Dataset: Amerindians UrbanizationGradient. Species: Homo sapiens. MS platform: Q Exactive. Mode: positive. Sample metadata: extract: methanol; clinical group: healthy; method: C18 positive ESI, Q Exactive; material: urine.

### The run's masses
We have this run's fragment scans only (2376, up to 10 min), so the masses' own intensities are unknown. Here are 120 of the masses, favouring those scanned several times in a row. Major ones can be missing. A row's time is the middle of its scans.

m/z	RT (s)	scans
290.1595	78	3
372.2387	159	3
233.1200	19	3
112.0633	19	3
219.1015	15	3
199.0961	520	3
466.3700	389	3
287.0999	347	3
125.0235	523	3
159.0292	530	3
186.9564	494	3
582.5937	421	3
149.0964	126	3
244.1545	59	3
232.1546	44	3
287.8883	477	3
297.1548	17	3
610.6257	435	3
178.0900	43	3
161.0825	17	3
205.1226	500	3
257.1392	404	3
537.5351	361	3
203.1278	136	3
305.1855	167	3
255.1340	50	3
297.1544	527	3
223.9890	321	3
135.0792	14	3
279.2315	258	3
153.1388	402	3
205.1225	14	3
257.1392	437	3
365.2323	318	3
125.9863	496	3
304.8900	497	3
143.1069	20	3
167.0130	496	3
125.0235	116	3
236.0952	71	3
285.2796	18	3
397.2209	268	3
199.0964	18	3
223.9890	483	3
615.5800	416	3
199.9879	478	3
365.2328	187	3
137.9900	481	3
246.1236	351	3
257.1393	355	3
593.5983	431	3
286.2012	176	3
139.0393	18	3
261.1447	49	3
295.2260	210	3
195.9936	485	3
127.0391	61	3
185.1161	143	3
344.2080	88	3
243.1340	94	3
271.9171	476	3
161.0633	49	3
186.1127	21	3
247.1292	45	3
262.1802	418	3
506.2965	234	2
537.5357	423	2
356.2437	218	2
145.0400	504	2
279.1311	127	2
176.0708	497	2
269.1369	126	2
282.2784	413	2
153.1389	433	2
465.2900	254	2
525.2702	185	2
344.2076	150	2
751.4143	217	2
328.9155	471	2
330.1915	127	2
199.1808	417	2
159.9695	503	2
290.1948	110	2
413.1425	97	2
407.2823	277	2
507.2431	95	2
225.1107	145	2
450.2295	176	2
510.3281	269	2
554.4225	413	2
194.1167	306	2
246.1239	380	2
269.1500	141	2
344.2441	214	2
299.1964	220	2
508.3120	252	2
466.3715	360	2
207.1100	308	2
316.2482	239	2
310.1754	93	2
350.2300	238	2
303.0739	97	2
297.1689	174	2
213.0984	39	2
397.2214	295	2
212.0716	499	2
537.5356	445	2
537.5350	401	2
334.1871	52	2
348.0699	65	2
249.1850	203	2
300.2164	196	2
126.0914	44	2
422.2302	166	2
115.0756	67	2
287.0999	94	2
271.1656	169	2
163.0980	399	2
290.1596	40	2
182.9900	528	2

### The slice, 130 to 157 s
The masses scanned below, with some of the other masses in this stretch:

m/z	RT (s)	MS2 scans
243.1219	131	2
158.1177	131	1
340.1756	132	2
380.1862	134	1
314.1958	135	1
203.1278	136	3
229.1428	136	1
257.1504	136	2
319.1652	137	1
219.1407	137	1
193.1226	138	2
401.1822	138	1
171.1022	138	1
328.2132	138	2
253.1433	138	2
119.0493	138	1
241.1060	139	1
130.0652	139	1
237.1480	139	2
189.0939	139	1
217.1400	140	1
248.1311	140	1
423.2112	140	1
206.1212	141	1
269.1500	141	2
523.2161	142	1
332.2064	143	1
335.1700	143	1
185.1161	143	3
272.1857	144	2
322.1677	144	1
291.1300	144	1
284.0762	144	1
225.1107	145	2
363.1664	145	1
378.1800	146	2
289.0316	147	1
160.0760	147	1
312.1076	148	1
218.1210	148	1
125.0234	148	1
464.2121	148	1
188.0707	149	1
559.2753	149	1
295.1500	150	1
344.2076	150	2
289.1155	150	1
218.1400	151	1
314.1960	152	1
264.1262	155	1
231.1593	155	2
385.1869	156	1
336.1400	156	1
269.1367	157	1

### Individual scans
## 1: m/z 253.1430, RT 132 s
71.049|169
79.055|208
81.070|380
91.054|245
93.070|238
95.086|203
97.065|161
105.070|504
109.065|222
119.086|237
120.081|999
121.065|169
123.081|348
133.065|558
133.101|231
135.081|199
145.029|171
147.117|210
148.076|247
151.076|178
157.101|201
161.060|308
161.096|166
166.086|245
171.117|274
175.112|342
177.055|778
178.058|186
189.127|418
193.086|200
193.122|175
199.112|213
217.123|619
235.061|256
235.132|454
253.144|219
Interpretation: Mass differences fit H2O to 235.132, 2 H2O to 217.123, 3 H2O to 199.112, CH2O2 + H2O to 189.127. By mass alone: 147.117 C11H15+, 133.101 C10H13+, 123.081 C8H11O+, 121.065 C8H9O+, 120.081 C8H10N+, 119.086 C9H11+, 109.065 C7H9O+, 105.070 C8H9+, 97.065 C6H9O+, 95.086 C7H11+, 93.070 C7H9+, 91.054 C7H7+, 81.070 C6H9+, 79.055 C6H7+, 71.049 C4H7O+.

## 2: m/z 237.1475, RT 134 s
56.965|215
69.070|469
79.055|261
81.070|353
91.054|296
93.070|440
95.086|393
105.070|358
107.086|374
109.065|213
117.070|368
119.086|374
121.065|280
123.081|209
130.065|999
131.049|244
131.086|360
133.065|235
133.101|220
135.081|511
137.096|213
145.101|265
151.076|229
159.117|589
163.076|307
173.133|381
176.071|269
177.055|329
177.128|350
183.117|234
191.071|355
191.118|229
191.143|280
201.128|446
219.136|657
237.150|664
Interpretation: Mass differences fit H2O to 219.136, CH2O2 to 191.143, C2H4O2 to 177.128. By mass alone: 173.133 C13H17+, 159.117 C12H15+, 145.101 C11H13+, 137.096 C9H13O+, 135.081 C9H11O+, 133.101 C10H13+, 131.086 C10H11+, 123.081 C8H11O+, 121.065 C8H9O+, 119.086 C9H11+, 117.070 C9H9+, 109.065 C7H9O+, 107.086 C8H11+, 105.070 C8H9+, 95.086 C7H11+, 93.070 C7H9+, 91.054 C7H7+, 81.070 C6H9+, 79.055 C6H7+, 69.070 C5H9+.

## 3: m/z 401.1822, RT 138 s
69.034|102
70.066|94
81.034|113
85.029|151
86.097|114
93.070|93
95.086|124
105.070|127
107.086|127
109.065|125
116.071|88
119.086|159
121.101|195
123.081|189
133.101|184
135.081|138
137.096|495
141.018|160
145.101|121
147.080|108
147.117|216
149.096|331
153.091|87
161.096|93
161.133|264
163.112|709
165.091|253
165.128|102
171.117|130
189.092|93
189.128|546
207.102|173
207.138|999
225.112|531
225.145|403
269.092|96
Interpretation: Ranked ion formulas (unconfirmed): C20H25N4O5+, score 0.42. By mass alone: 171.117 C13H15+, 163.112 C11H15O+, 161.133 C12H17+, 149.096 C10H13O+, 147.117 C11H15+, 145.101 C11H13+, 135.081 C9H11O+, 133.101 C10H13+, 123.081 C8H11O+, 121.101 C9H13+, 119.086 C9H11+, 116.071 C5H10NO2+, 107.086 C8H11+, 105.070 C8H9+, 95.086 C7H11+, 93.070 C7H9+, 86.097 C5H12N+, 85.029 C4H5O2+, 81.034 C5H5O+, 70.066 C4H8N+, 69.034 C4H5O+.

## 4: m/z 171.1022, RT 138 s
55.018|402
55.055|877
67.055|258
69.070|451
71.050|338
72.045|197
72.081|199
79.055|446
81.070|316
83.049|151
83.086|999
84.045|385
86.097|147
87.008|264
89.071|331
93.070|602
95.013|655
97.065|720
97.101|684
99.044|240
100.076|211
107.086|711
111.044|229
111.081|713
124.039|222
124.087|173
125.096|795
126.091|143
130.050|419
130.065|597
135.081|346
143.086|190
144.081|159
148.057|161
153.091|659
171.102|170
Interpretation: Mass differences fit CH2O2 to 125.096, C2H4O2 to 111.081, CH2O2 + H2O to 107.086, C2H2O3 to 97.101. By mass alone: 125.096 C8H13O+, 111.081 C7H11O+, 111.044 C6H7O2+, 107.086 C8H11+, 100.076 C5H10NO+, 99.044 C5H7O2+, 97.101 C7H13+, 97.065 C6H9O+, 93.070 C7H9+, 87.008 C3H3O3+, 83.086 C6H11+, 83.049 C5H7O+, 81.070 C6H9+, 79.055 C6H7+, 71.050 C4H7O+, 69.070 C5H9+, 67.055 C5H7+, 55.055 C4H7+, 55.018 C3H3O+.

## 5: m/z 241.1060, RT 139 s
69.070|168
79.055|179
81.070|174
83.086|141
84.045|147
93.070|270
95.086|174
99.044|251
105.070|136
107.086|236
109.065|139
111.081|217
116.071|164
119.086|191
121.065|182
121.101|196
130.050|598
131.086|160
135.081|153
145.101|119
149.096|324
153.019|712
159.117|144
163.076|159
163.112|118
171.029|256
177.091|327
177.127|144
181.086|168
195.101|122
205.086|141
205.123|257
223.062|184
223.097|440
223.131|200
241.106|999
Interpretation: Best ion formula, uncertain: C10H18NaO5+. This ion alone may not settle the call. Estimated probability 0.73.
Peak assignments: 69.070: C5H9+; 79.055: C6H7+; 81.070: C6H9+; 83.086: C6H11+; 93.070: C7H9+; 95.086: C7H11+; 99.044: C5H7O2+; 105.070: C8H9+; 107.086: C8H11+; 109.065: C7H9O+; 111.081: C7H11O+; 119.086: C9H11+; 121.065: C8H9O+; 121.101: C9H13+; 131.086: C10H11+; 135.081: C9H11O+; 149.096: C10H13O+; 163.076: C10H11O2+; 181.086: C10H13O3+; 241.106: C10H18NaO5+ (precursor)

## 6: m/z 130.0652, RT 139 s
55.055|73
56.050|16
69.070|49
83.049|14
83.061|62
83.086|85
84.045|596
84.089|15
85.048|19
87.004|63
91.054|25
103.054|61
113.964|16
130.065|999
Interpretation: Best ion formula, uncertain: C9H8N+. May be an in-source fragment.

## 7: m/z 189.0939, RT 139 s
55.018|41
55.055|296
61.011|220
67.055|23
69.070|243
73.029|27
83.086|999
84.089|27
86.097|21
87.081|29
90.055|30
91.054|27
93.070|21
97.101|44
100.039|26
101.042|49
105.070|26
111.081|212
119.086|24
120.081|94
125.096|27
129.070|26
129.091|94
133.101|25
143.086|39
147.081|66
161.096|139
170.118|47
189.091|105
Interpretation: Likely formula C12H12O2 ([M+H]+, ion C12H13O2+).

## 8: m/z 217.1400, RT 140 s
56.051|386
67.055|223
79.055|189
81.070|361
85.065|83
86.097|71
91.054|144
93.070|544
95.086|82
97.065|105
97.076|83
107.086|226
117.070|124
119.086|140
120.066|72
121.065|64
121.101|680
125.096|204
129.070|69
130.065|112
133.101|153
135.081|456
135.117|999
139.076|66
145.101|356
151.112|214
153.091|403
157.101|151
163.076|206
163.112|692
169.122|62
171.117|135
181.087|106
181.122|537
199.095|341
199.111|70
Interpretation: No annotation.

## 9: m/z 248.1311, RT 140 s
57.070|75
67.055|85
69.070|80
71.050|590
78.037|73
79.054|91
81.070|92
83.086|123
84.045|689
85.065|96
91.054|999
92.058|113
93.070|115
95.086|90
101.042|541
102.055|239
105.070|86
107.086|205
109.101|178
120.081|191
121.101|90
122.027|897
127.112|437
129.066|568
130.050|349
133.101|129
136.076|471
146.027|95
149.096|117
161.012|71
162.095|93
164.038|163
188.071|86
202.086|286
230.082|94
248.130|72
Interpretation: Likely formula C11H21NO3S ([M+H]+, ion C11H22NO3S+). Estimated probability 0.89. Likely class: Carboxylic acids and derivatives.
Peak assignments: 57.070: C4H9+; 67.055: C5H7+; 69.070: C5H9+; 71.050: C4H7O+; 78.037: C2H8NS+; 79.054: C6H7+; 81.070: C6H9+; 83.086: C6H11+; 84.045: C4H6NO+; 85.065: C5H9O+; 91.054: C7H7+; 93.070: C7H9+; 95.086: C7H11+; 101.042: C5H9S+; 102.055: C4H8NO2+; 105.070: C8H9+; 107.086: C8H11+; 109.101: C8H13+; 120.081: C8H10N+; 121.101: C9H13+; 122.027: C3H8NO2S+; 127.112: C8H15O+; 130.050: C5H8NO3+; 133.101: C10H13+; 136.076: C8H10NO+; 146.027: C5H8NO2S+; 149.096: C10H13O+; 162.095: C7H16NOS+ (C4H6O2 lost); 164.038: C5H10NO3S+ (C6H12 lost); 248.130: C11H22NO3S+ (precursor)

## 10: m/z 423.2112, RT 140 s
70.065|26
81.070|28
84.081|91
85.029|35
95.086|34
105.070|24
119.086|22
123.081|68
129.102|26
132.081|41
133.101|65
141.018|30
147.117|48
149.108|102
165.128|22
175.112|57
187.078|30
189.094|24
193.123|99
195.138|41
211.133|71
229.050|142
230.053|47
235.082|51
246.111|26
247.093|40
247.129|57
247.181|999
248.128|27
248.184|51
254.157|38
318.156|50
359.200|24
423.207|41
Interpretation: Mass differences fit C6H8O6 to 247.181. By mass alone: 149.108 C9H13N2+, 133.101 C10H13+, 84.081 C5H10N+.

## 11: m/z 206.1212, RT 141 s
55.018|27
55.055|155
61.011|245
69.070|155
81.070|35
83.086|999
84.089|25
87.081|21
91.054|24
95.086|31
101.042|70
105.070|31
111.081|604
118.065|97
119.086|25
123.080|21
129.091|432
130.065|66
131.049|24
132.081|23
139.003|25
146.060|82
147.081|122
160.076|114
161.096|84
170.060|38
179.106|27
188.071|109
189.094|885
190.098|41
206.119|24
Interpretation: Appears at about the same time as scan 7, and together they fit one molecule, C12H12O2, as [M+H]+ there and [M+NH4]+ here. From this scan alone: Best ion formula, uncertain: C9H20NO2S+. Estimated probability 0.63.
Peak assignments: 55.055: C4H7+; 61.011: C2H5S+; 69.070: C5H9+; 83.086: C6H11+; 101.042: C5H9S+; 111.081: C7H11O+; 129.091: C7H13O2+ (C2H7NS lost); 189.094: C9H17O2S+ (NH3 lost); 206.119: C9H20NO2S+ (precursor)

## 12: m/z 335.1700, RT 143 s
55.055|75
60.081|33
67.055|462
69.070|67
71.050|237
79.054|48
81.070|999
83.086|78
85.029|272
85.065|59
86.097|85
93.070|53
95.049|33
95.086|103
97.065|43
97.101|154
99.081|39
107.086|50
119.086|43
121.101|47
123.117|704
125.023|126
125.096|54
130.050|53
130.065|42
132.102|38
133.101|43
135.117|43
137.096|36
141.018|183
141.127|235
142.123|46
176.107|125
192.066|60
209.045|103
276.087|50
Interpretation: Likely formula C15H26O8 ([M+H]+, ion C15H27O8+). Estimated probability 0.76.
Peak assignments: 55.055: C4H7+; 67.055: C5H7+; 69.070: C5H9+; 71.050: C4H7O+; 79.054: C6H7+; 81.070: C6H9+; 83.086: C6H11+; 85.029: C4H5O2+; 85.065: C5H9O+; 93.070: C7H9+; 95.086: C7H11+; 97.065: C6H9O+; 97.101: C7H13+; 107.086: C8H11+; 119.086: C9H11+; 121.101: C9H13+; 123.117: C9H15+; 125.023: C6H5O3+; 125.096: C8H13O+; 133.101: C10H13+; 135.117: C10H15+; 141.018: C6H5O4+; 141.127: C9H17O+

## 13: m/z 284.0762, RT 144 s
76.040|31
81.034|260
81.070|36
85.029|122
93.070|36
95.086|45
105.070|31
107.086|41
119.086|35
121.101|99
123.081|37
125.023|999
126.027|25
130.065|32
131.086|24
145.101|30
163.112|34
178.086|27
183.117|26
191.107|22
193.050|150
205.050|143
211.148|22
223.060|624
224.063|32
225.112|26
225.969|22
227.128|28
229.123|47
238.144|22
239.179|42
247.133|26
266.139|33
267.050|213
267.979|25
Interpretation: Best ion formula, uncertain: C12H14NO7+. Estimated probability 0.80.
Peak assignments: 81.034: C5H5O+; 85.029: C4H5O2+; 95.086: C7H11+; 107.086: C8H11+; 121.101: C9H13+; 125.023: C6H5O3+; 193.050: C10H9O4+ (C2H5NO3 lost); 205.050: C11H9O4+ (CH5NO3 lost); 223.060: C11H11O5+ (CH3NO2 lost); 267.050: C12H11O7+ (NH3 lost)

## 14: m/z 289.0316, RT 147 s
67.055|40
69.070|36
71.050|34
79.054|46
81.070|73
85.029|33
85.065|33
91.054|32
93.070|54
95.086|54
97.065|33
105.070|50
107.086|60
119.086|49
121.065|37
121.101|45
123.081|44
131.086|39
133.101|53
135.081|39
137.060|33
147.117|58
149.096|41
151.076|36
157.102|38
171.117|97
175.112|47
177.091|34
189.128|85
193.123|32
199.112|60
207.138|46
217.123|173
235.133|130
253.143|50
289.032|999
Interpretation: Best ion formula, uncertain: C12H10NaO7+. This ion alone may not settle the call.

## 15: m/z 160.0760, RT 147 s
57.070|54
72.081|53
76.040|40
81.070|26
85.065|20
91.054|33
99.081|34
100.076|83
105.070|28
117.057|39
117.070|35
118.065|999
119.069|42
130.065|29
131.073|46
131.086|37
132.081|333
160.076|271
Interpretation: [M+H]+ of C10H9NO, probably Indole-3-acetaldehyde, O=CCc1c[nH]c2ccccc12. Estimated probability 0.75. Likely class: Indoles and derivatives.
Ranked candidates for C10H9NO [M+H]+: Indole-3-acetaldehyde, O=CCc1c[nH]c2ccccc12, p=0.75; not listed, p=0.25
Peak assignments: 118.065: C8H8N+ (C2H2O lost); 132.081: C9H10N+ (CO lost); 160.076: C10H10NO+ (precursor)

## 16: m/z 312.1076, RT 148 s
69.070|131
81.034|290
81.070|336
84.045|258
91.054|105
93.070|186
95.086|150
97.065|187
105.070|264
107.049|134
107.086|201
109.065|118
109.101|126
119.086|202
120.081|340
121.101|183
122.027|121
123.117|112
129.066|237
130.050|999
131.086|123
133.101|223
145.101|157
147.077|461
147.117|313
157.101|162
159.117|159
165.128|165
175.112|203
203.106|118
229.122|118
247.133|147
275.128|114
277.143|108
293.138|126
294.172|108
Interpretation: Best ion formula, uncertain: C14H18NO7+. Estimated probability 0.54.
Peak assignments: 69.070: C5H9+; 81.034: C5H5O+; 81.070: C6H9+; 84.045: C4H6NO+; 91.054: C7H7+; 93.070: C7H9+; 95.086: C7H11+; 97.065: C6H9O+; 105.070: C8H9+; 107.049: C7H7O+; 107.086: C8H11+; 109.065: C7H9O+; 109.101: C8H13+; 119.086: C9H11+; 120.081: C8H10N+; 121.101: C9H13+; 123.117: C9H15+; 130.050: C5H8NO3+; 131.086: C10H11+; 133.101: C10H13+; 145.101: C11H13+; 147.117: C11H15+; 157.101: C12H13+; 159.117: C12H15+; 165.128: C11H17O+; 175.112: C12H15O+; 203.106: C13H15O2+

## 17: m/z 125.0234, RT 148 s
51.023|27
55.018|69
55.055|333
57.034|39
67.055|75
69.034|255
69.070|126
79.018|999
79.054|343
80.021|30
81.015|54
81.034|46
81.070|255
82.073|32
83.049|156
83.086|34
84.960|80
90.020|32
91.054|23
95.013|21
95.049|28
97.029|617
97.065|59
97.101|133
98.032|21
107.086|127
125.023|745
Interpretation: Likely formula C6H4O3 ([M+H]+, ion C6H5O3+). Estimated probability 0.74.
Ranked candidates for C6H4O3 [M+H]+: 2,5-Furandicarboxaldehyde, O=Cc1ccc(C=O)o1, p=0.06; 6-oxopyran-3-carbaldehyde, O=Cc1ccc(=O)oc1, p=0.04; 2-(5-oxofuran-2-ylidene)acetaldehyde, O=CC=C1C=CC(=O)O1, p=0.04; 7,8-dioxabicyclo[4.2.0]octa-1,3,5-trien-2-ol, Oc1cccc2ooc12, p=0.03; not listed, p=0.83
Peak assignments: 55.018: C3H3O+ (C3H2O2 lost); 69.034: C4H5O+ (C2O2 lost); 79.018: C5H3O+ (CH2O2 lost); 81.034: C5H5O+ (CO2 lost); 97.029: C5H5O2+ (CO lost); 125.023: C6H5O3+ (precursor)

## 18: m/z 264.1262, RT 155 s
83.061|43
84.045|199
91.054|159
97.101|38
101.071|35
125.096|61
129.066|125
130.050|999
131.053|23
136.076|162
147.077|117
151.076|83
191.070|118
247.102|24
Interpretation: Likely formula C11H21NO4S ([M+H]+, ion C11H22NO4S+). Estimated probability 0.92. Likely class: Carboxylic acids and derivatives. A better scan would help confirm this.
Ranked candidates for C11H21NO4S [M+H]+: CCCCCC(CC(=O)O)SCC(N)C(=O)O (in silico), p=0.12; 8-(2-amino-2-carboxyethyl)sulfanyloctanoic acid, NC(CSCCCCCCCC(=O)O)C(=O)O, p=0.09; not listed, p=0.79
Peak assignments: 84.045: C4H6NO+; 91.054: C7H7+; 125.096: C8H13O+; 130.050: C5H8NO3+; 136.076: C8H10NO+; 151.076: C9H11O2+

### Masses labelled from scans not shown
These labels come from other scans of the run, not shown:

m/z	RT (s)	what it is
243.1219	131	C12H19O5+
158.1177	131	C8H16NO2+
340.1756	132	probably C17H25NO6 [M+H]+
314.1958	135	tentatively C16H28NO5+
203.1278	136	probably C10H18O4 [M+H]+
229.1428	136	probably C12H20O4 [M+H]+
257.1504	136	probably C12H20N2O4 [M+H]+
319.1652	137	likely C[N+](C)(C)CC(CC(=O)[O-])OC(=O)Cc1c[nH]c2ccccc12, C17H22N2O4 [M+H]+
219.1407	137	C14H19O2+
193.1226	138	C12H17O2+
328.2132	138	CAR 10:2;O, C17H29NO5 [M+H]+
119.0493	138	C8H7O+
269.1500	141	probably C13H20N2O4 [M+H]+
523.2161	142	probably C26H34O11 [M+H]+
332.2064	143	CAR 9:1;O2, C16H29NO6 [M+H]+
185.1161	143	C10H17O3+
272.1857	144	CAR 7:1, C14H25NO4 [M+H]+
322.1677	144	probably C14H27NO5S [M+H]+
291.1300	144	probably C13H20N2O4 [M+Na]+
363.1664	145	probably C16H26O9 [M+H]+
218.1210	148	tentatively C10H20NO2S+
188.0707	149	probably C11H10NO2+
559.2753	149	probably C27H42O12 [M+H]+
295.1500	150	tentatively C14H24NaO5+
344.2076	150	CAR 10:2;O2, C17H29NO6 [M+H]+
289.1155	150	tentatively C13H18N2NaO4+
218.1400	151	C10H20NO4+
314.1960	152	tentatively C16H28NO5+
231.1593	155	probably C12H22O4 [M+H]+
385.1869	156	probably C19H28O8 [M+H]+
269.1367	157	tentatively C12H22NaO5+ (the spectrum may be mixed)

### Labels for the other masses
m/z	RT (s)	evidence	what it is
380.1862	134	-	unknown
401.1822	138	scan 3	unknown
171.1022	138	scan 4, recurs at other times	unknown (perhaps background, or a peak's tail)
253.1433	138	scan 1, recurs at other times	unknown (perhaps background, or a peak's tail)
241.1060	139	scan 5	tentatively C10H18NaO5+
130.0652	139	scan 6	tentatively C9H8N+
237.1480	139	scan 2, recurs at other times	unknown (perhaps background, or a peak's tail)
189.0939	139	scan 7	probably C12H12O2 [M+H]+
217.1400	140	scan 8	unknown
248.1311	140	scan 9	probably C11H21NO3S [M+H]+
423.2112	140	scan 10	unknown
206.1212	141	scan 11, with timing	tentatively C9H20NO2S+, though it may just be [M+NH4]+ of the molecule that gives 189.0939 (C12H12O2)
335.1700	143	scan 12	probably C15H26O8 [M+H]+
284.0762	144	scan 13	tentatively C12H14NO7+
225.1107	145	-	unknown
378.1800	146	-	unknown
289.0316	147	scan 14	tentatively C12H10NaO7+
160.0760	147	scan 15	likely Indole-3-acetaldehyde, C10H9NO [M+H]+
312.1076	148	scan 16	tentatively C14H18NO7+
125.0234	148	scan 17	probably C6H4O3 [M+H]+
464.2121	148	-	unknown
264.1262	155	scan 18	probably C11H21NO4S [M+H]+
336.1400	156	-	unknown